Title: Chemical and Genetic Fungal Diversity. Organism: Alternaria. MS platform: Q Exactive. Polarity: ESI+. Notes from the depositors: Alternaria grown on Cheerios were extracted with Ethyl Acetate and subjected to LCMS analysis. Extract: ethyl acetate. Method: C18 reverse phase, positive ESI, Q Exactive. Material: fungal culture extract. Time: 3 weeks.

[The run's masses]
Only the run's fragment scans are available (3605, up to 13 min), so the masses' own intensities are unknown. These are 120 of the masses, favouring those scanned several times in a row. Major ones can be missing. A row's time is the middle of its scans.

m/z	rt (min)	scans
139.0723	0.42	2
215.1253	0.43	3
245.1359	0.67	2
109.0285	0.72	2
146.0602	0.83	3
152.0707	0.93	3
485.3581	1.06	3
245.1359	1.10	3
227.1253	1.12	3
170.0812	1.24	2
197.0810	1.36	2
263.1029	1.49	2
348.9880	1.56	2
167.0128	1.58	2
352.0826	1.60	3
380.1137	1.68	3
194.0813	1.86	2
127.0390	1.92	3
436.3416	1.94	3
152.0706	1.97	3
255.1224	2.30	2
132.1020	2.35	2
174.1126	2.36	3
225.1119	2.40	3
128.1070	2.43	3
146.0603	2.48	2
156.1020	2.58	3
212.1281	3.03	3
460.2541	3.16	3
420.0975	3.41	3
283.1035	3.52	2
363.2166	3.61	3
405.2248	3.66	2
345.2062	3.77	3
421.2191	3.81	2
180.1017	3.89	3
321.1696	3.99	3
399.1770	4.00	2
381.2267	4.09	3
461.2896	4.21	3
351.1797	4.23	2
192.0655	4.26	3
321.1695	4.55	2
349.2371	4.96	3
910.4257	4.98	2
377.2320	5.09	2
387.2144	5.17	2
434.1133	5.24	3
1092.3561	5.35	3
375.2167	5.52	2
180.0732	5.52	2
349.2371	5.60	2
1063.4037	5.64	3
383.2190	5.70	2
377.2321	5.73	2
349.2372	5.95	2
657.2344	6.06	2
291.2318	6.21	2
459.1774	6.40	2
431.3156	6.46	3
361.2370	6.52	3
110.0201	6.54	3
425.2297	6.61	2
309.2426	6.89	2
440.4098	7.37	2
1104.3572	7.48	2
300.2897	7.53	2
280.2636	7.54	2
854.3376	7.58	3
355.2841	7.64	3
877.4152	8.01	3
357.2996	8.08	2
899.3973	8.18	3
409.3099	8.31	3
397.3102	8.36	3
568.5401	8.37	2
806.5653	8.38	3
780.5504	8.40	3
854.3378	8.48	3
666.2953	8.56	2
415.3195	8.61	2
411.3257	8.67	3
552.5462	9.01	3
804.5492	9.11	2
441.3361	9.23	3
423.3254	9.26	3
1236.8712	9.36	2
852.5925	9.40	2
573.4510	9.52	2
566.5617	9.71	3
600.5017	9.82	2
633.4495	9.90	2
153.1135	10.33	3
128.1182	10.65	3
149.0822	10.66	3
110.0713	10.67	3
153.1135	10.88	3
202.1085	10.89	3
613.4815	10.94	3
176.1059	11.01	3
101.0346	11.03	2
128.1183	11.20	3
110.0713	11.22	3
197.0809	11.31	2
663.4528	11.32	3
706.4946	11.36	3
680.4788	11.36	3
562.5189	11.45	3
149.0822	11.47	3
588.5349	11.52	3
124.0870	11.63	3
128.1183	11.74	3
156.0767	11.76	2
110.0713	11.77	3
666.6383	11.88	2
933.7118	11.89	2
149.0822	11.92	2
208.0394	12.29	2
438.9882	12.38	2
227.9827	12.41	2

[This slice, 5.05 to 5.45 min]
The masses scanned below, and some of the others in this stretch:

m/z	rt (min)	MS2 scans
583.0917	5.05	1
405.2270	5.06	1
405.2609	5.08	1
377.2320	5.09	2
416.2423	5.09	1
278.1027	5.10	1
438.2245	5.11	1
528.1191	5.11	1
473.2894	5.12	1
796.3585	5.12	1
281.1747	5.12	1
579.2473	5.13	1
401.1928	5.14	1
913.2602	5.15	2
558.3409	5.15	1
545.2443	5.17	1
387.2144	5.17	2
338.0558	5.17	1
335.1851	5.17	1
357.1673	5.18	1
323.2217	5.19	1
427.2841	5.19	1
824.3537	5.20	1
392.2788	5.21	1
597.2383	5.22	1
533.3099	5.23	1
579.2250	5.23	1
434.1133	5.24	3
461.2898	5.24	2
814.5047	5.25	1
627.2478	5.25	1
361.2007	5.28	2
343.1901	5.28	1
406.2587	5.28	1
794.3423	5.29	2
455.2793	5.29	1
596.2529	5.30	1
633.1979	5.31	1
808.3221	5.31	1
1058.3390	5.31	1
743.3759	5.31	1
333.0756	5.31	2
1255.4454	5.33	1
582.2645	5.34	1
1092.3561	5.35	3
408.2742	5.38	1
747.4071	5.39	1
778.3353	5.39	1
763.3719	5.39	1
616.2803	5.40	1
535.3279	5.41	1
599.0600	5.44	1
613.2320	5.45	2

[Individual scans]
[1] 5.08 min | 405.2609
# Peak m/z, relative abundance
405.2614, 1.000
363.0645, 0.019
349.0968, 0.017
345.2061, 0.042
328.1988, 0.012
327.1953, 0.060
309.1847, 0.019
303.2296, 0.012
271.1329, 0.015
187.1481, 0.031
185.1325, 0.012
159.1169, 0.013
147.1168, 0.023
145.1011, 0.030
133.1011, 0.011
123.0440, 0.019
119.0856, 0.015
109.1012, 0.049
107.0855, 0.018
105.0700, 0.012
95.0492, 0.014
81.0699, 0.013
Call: Ion C22H38NaO5+, likely [M+Na]+ of C22H38O5; structure open. Confidence 0.82. Class: Prenol lipids. This scan alone may not settle the call.
Assigned peaks: 81.0699 C6H9+; 95.0492 C6H7O+; 105.0700 C8H9+; 107.0855 C8H11+; 109.1012 C8H13+; 119.0856 C9H11+; 123.0440 C7H7O2+; 133.1011 C10H13+; 145.1011 C11H13+; 147.1168 C11H15+; 159.1169 C12H15+; 185.1325 C14H17+; 187.1481 C14H19+; 303.2296 C18H32NaO2+; 405.2614 C22H38NaO5+ precursor

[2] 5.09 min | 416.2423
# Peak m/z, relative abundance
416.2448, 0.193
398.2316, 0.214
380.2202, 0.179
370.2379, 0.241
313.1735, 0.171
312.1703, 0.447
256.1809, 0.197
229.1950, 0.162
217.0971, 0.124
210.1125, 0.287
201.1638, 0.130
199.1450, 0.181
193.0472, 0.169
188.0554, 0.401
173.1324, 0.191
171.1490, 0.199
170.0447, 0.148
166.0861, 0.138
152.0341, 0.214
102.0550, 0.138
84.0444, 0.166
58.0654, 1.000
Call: Ion C24H34NO5+, likely [M+H]+ of C24H33NO5; structure open. This scan alone may not settle the call. Confidence 0.87.
Assigned peaks: 58.0654 C3H8N+; 84.0444 C4H6NO+; 102.0550 C4H8NO2+; 152.0341 C7H6NO3+; 166.0861 C9H12NO2+; 170.0447 C7H8NO4+; 173.1324 C13H17+; 188.0554 C7H10NO5+; 201.1638 C15H21+; 210.1125 C11H16NO3+; 229.1950 C17H25+; 370.2379 C23H32NO3+ loss of CH2O2; 398.2316 C24H32NO4+ loss of H2O; 416.2448 C24H34NO5+ precursor

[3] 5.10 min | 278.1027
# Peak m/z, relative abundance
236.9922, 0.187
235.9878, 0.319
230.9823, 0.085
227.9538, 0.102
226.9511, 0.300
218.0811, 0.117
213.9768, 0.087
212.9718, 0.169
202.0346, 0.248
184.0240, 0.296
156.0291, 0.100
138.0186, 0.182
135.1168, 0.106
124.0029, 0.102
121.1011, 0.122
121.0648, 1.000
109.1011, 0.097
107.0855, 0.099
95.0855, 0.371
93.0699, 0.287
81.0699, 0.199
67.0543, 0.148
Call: Likely MCA17-1, CC=CC=CC=CC(O)=C1C(=O)NC(CC(=O)O)C1=O (C14H15NO5, [M+H]+). Confidence 0.71.
Structure candidates for C14H15NO5 [M+H]+, most likely first: MCA17-1, CC=CC=CC=CC(O)=C1C(=O)NC(CC(=O)O)C1=O (0.71); none of these (0.29)
Assigned peaks: 67.0543 C5H7+ (*C=CC=CC); 81.0699 C6H9+; 93.0699 C7H9+ (*C=CC=CC=CC); 95.0855 C7H11+ (*C=CC=CC=CC); 107.0855 C8H11+; 109.1011 C8H13+; 121.0648 C8H9O+; 138.0186 C6H4NO3+; 156.0291 C6H6NO4+; 184.0240 C7H6NO5+ (*C(O)=C1C(=O)NC(CC(=O)O)C1=O); 218.0811 C12H12NO3+ (*C1NC(=O)C(=C(O)C=CC=CC=CC)C1=O)

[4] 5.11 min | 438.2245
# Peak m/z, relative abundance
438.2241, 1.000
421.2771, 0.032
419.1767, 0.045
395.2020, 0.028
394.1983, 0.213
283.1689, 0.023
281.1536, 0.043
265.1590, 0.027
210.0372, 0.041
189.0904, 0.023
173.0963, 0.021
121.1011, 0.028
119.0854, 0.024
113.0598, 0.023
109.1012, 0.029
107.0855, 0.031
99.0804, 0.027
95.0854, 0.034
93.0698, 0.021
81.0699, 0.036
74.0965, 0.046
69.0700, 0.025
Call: Comes out with scan 2, and together they fit one molecule, C24H33NO5, as [M+H]+ there and [M+Na]+ here. So this ion is probably C24H33NNaO5+.
Assigned peaks: 69.0700 C5H9+; 74.0965 C4H12N+; 81.0699 C6H9+; 93.0698 C7H9+; 95.0854 C7H11+; 99.0804 C6H11O+; 107.0855 C8H11+; 109.1012 C8H13+; 113.0598 C6H9O2+; 119.0854 C9H11+; 173.0963 C12H13O+; 189.0904 C12H13O2+; 210.0372 C7H9NNaO5+; 265.1590 C19H21O+; 281.1536 C19H21O2+; 283.1689 C19H23O2+; 394.1983 C22H29NNaO4+ loss of C2H4O; 438.2241 C24H33NNaO5+ precursor

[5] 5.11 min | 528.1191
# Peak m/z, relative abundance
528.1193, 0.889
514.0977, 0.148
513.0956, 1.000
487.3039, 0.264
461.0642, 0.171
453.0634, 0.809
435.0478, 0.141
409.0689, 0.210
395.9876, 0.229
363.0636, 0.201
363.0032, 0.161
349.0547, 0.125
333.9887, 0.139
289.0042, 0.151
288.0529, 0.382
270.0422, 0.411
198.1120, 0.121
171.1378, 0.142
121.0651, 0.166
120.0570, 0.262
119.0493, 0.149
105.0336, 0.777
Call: Tentative formulas, best first: C26H21F3N3O4S+, score 0.46. Low-mass fragments fit 171.1378 C10H19O2+, 121.0651 C8H9O+.

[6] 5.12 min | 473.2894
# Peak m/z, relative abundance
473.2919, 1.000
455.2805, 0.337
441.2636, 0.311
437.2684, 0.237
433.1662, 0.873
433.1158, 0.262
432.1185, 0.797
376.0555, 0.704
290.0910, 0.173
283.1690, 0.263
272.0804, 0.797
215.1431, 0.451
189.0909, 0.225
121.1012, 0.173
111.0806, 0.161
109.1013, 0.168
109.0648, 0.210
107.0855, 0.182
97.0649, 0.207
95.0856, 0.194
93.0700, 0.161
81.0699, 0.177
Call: Best ion formula, uncertain: C28H41O6+. Confidence 0.68.
Assigned peaks: 81.0699 C6H9+; 93.0700 C7H9+; 95.0856 C7H11+; 97.0649 C6H9O+; 107.0855 C8H11+; 109.0648 C7H9O+; 109.1013 C8H13+; 111.0806 C7H11O+; 189.0909 C12H13O2+; 215.1431 C15H19O+; 283.1690 C19H23O2+; 437.2684 C28H37O4+ loss of 2 H2O; 441.2636 C27H37O5+ loss of CH4O; 455.2805 C28H39O5+ loss of H2O; 473.2919 C28H41O6+ precursor

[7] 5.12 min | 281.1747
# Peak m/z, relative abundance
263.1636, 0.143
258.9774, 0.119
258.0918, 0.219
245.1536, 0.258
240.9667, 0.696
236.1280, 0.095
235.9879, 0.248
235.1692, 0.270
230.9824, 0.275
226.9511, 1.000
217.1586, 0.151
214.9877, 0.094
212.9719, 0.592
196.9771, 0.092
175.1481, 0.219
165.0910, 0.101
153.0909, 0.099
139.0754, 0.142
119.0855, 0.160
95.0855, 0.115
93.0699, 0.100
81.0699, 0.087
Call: Ion C16H25O4+, likely [M+H]+ of C16H24O4; structure open. Much of the strong signal is not assigned to this ion.

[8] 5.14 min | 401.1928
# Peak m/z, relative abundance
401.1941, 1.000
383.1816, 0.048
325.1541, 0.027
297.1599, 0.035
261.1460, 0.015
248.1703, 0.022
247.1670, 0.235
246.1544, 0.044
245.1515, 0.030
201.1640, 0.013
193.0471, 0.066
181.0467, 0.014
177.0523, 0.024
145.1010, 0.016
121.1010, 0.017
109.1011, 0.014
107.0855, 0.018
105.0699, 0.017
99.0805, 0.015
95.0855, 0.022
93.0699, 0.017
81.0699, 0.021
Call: Ion C21H30NaO6+, likely [M+Na]+ of C21H30O6; structure open. Confidence 0.98.
Assigned peaks: 81.0699 C6H9+; 93.0699 C7H9+; 95.0855 C7H11+; 99.0805 C6H11O+; 105.0699 C8H9+; 107.0855 C8H11+; 109.1011 C8H13+; 145.1010 C11H13+; 177.0523 C8H10NaO3+; 181.0467 C7H10NaO4+; 193.0471 C8H10NaO4+; 201.1640 C15H21+; 245.1515 C14H22NaO2+; 247.1670 C14H24NaO2+; 261.1460 C14H22NaO3+; 383.1816 C21H28NaO5+ loss of H2O; 401.1941 C21H30NaO6+ precursor

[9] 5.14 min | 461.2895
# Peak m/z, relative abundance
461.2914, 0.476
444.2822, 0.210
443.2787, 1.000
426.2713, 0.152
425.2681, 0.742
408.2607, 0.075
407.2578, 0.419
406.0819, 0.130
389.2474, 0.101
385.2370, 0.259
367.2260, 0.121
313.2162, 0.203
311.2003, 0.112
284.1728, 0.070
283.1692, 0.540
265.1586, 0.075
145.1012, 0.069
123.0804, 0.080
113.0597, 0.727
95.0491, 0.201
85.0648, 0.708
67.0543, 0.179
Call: The ion is C27H41O6+. Confidence 1.00.
Assigned peaks: 67.0543 C5H7+; 85.0648 C5H9O+; 95.0491 C6H7O+; 113.0597 C6H9O2+; 123.0804 C8H11O+; 145.1012 C11H13+; 283.1692 C19H23O2+; 311.2003 C21H27O2+; 313.2162 C21H29O2+; 367.2260 C24H31O3+; 385.2370 C24H33O4+ loss of C3H8O2; 389.2474 C27H33O2+; 407.2578 C27H35O3+ loss of 3 H2O; 425.2681 C27H37O4+ loss of 2 H2O; 443.2787 C27H39O5+ loss of H2O; 461.2914 C27H41O6+ precursor

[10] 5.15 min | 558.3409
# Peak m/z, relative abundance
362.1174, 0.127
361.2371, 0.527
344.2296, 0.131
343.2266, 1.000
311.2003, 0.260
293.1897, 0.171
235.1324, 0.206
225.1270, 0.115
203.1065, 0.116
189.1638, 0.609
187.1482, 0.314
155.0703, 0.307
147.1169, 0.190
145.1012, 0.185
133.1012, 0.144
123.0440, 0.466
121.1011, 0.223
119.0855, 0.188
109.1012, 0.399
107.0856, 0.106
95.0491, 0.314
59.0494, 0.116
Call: Tentative formulas, best first: C32H48NO7+, score 0.18. Low-mass fragments fit 155.0703 C8H11O3+, 147.1169 C11H15+, 145.1012 C11H13+, 133.1012 C10H13+, 123.0440 C7H7O2+, 119.0855 C9H11+, 109.1012 C8H13+, 107.0856 C8H11+, 95.0491 C6H7O+, 59.0494 C3H7O+.

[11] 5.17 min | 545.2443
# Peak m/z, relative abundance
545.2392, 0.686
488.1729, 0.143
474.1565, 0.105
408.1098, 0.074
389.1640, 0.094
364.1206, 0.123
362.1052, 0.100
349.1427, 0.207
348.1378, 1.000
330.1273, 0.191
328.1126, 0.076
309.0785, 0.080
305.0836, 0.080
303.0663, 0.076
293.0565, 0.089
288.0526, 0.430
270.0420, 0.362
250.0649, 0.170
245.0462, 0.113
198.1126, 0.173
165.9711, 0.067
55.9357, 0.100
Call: Tentative formulas, best first: C35H33N2O4+, score 0.09.

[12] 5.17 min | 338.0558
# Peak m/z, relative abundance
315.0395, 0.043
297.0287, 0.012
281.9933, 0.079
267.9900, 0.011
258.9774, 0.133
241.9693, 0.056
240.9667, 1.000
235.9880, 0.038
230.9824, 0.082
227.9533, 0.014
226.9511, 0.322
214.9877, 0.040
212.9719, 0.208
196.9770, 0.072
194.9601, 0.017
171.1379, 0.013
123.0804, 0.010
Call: Reads as inorganic or metal-containing ion. Confidence 0.80.

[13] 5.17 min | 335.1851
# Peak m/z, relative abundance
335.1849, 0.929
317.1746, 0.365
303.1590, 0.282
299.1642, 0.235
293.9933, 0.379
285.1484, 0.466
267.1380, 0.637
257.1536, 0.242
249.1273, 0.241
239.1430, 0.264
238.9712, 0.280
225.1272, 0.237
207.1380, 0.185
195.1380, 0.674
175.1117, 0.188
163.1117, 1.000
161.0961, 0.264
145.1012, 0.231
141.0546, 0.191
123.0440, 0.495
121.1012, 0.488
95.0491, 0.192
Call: The ion is C19H27O5+. Confidence 1.00.
Assigned peaks: 95.0491 C6H7O+; 123.0440 C7H7O2+; 141.0546 C7H9O3+; 145.1012 C11H13+; 161.0961 C11H13O+; 163.1117 C11H15O+; 175.1117 C12H15O+; 195.1380 C12H19O2+; 207.1380 C13H19O2+; 225.1272 C16H17O+; 239.1430 C17H19O+; 249.1273 C18H17O+; 257.1536 C17H21O2+ loss of C2H6O3; 267.1380 C18H19O2+; 285.1484 C18H21O3+; 299.1642 C19H23O3+ loss of 2 H2O; 303.1590 C18H23O4+ loss of CH4O; 317.1746 C19H25O4+ loss of H2O; 335.1849 C19H27O5+ precursor

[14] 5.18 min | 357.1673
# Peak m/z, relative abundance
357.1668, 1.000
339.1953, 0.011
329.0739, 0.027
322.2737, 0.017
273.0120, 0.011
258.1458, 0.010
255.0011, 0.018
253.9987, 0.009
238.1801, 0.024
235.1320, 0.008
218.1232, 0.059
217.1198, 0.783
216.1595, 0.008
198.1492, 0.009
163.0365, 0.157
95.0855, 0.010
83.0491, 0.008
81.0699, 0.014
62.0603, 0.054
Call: Ion C19H26NaO5+, likely [M+Na]+ of C19H26O5; structure open. Confidence 0.89.
Assigned peaks: 163.0365 C7H8NaO3+; 217.1198 C12H18NaO2+; 357.1668 C19H26NaO5+ precursor

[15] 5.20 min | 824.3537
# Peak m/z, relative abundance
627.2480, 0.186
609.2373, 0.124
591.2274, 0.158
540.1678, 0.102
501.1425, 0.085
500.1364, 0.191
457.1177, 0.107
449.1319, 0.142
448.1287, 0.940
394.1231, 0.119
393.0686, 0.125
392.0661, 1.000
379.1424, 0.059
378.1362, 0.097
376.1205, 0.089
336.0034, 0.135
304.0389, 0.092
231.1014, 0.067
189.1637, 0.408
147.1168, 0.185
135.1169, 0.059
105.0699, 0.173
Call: Low-mass fragments fit 147.1168 C11H15+, 135.1169 C10H15+, 105.0699 C8H9+.

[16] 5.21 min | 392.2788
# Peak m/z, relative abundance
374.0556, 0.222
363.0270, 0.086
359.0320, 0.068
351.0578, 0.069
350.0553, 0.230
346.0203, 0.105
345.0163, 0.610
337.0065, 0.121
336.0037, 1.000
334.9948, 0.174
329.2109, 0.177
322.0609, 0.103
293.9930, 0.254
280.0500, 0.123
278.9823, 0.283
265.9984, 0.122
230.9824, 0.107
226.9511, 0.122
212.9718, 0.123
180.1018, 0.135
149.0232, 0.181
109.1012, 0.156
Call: The ion is C23H38NO4+. This scan alone may not settle the call.

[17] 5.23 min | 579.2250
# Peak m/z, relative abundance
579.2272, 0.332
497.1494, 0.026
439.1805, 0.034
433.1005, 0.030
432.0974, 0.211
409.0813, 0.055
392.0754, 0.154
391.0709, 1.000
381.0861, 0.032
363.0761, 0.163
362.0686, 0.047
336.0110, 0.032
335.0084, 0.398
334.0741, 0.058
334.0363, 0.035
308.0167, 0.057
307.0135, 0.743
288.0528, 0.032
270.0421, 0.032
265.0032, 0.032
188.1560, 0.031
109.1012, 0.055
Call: Best ion formula, uncertain: C32H35O10+. This scan alone may not settle the call. Much of the strong signal is not assigned to this ion.

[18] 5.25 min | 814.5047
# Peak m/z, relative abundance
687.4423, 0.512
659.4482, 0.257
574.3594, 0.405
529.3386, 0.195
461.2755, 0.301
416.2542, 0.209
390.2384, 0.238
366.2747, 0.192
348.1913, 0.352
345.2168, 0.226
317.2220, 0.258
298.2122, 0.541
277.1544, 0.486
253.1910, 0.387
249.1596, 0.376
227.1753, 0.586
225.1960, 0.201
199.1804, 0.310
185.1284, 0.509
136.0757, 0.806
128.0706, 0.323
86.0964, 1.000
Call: Low-mass fragments fit 136.0757 C8H10NO+, 128.0706 C6H10NO2+, 86.0964 C5H12N+.

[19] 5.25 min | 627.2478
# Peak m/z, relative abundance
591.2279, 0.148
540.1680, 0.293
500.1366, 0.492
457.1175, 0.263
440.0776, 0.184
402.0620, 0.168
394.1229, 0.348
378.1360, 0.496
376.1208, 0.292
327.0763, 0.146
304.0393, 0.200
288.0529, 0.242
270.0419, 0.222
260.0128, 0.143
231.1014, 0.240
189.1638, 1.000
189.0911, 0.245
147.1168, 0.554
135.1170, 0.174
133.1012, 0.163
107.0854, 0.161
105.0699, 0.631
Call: Tentative formulas, best first: C31H39N4O8S+, score 0.24. Mass differences fit 2 H2O to 591.2279. Low-mass fragments fit 147.1168 C11H15+, 135.1170 C10H15+, 133.1012 C10H13+, 107.0854 C8H11+, 105.0699 C8H9+.

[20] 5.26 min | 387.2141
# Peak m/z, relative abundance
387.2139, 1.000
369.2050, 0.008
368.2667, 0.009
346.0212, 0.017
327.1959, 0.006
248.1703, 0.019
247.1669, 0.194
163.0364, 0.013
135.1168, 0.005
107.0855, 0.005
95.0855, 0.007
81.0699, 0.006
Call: Ion C21H32NaO5+, likely [M+Na]+ of C21H32O5; structure open. Confidence 0.96.
Structure candidates for C21H32O5 [M+Na]+, most likely first: Talarolutin B, CC1CC(=O)C2=C(O1)OC1(C)CCC3C(C)(C)C(O)CC(O)C3(C)C1C2 (0.21); Tricycloalternarene 6a, CC(CCC(O)C(C)(C)O)C1=CCC2(C)OC3=C(CC12)C(=O)CCC3O (0.11); Tricycloalternarene E, CC(CO)CCCC(C)C1=CCC2(C)OC3=C(CC12O)C(=O)C(O)CC3 (0.11); Tricycloalternarene 6b, CC(CCC(O)C(C)(C)O)C1=CCC2(C)OC3=C(CC12)C(=O)C(O)CC3 (0.08); none of these (0.49)
Assigned peaks: 163.0364 C7H8NaO3+; 247.1669 C14H24NaO2+; 387.2139 C21H32NaO5+ precursor

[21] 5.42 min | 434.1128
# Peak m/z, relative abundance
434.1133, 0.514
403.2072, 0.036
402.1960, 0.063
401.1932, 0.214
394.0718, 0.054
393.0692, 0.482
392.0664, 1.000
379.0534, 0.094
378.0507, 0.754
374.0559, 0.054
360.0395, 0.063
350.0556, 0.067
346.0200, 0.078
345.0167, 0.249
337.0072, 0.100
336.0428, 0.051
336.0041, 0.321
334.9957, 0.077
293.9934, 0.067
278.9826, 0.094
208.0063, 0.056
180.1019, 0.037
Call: Mass differences fit C3H6 to 392.0664, C4H8 to 378.0507.

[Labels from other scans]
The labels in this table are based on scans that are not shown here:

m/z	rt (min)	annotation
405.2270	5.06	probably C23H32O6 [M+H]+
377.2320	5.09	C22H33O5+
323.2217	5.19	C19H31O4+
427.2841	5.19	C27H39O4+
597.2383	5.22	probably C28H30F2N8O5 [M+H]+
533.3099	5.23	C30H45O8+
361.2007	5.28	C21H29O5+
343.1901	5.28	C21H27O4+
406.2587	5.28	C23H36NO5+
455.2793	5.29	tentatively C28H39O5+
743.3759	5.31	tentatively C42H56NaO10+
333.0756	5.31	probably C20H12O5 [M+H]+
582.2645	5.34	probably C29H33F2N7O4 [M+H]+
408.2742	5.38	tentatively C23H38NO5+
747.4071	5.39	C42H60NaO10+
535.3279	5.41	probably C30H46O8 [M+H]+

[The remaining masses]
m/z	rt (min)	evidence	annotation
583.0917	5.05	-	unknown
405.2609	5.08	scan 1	probably C22H38O5 [M+Na]+
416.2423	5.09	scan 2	probably C24H33NO5 [M+H]+
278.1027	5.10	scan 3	likely MCA17-1, C14H15NO5 [M+H]+
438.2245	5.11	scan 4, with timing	probably [M+Na]+ of the molecule that gives 416.2423 (C24H33NO5)
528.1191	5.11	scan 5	unknown
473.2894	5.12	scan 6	tentatively C28H41O6+
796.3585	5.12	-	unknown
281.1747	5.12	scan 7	probably C16H24O4 [M+H]+ (the spectrum may be mixed)
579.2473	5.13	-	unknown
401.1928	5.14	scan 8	probably C21H30O6 [M+Na]+
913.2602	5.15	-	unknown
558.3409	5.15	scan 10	unknown
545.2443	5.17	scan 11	unknown
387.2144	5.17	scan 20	probably C21H32O5 [M+Na]+
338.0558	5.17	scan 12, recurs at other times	probably an inorganic or metal-containing ion (perhaps background, or a peak's tail)
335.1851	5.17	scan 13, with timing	probably [M+H]+ of the molecule that gives 357.1673 (C19H26O5)
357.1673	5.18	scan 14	probably C19H26O5 [M+Na]+
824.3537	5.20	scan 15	unknown
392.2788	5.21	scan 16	probably C23H38NO4+
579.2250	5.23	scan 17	tentatively C32H35O10+ (the spectrum may be mixed)
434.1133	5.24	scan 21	unknown
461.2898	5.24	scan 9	C27H41O6+
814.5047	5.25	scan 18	unknown
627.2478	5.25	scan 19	unknown
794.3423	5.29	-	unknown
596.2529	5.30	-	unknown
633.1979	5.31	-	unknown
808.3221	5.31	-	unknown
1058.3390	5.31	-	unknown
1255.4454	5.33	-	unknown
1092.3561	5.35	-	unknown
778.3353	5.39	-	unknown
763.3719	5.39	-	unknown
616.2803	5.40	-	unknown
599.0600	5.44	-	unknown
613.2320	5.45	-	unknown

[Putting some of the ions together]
- At 5.09 min, 2 masses probably come from one molecule, C24H33NO5: 416.2423 [M+H]+ and 438.2245 [M+Na]+.
- At 5.18 min, 2 masses probably come from one molecule, C19H26O5: 357.1673 [M+Na]+ and 335.1851 [M+H]+.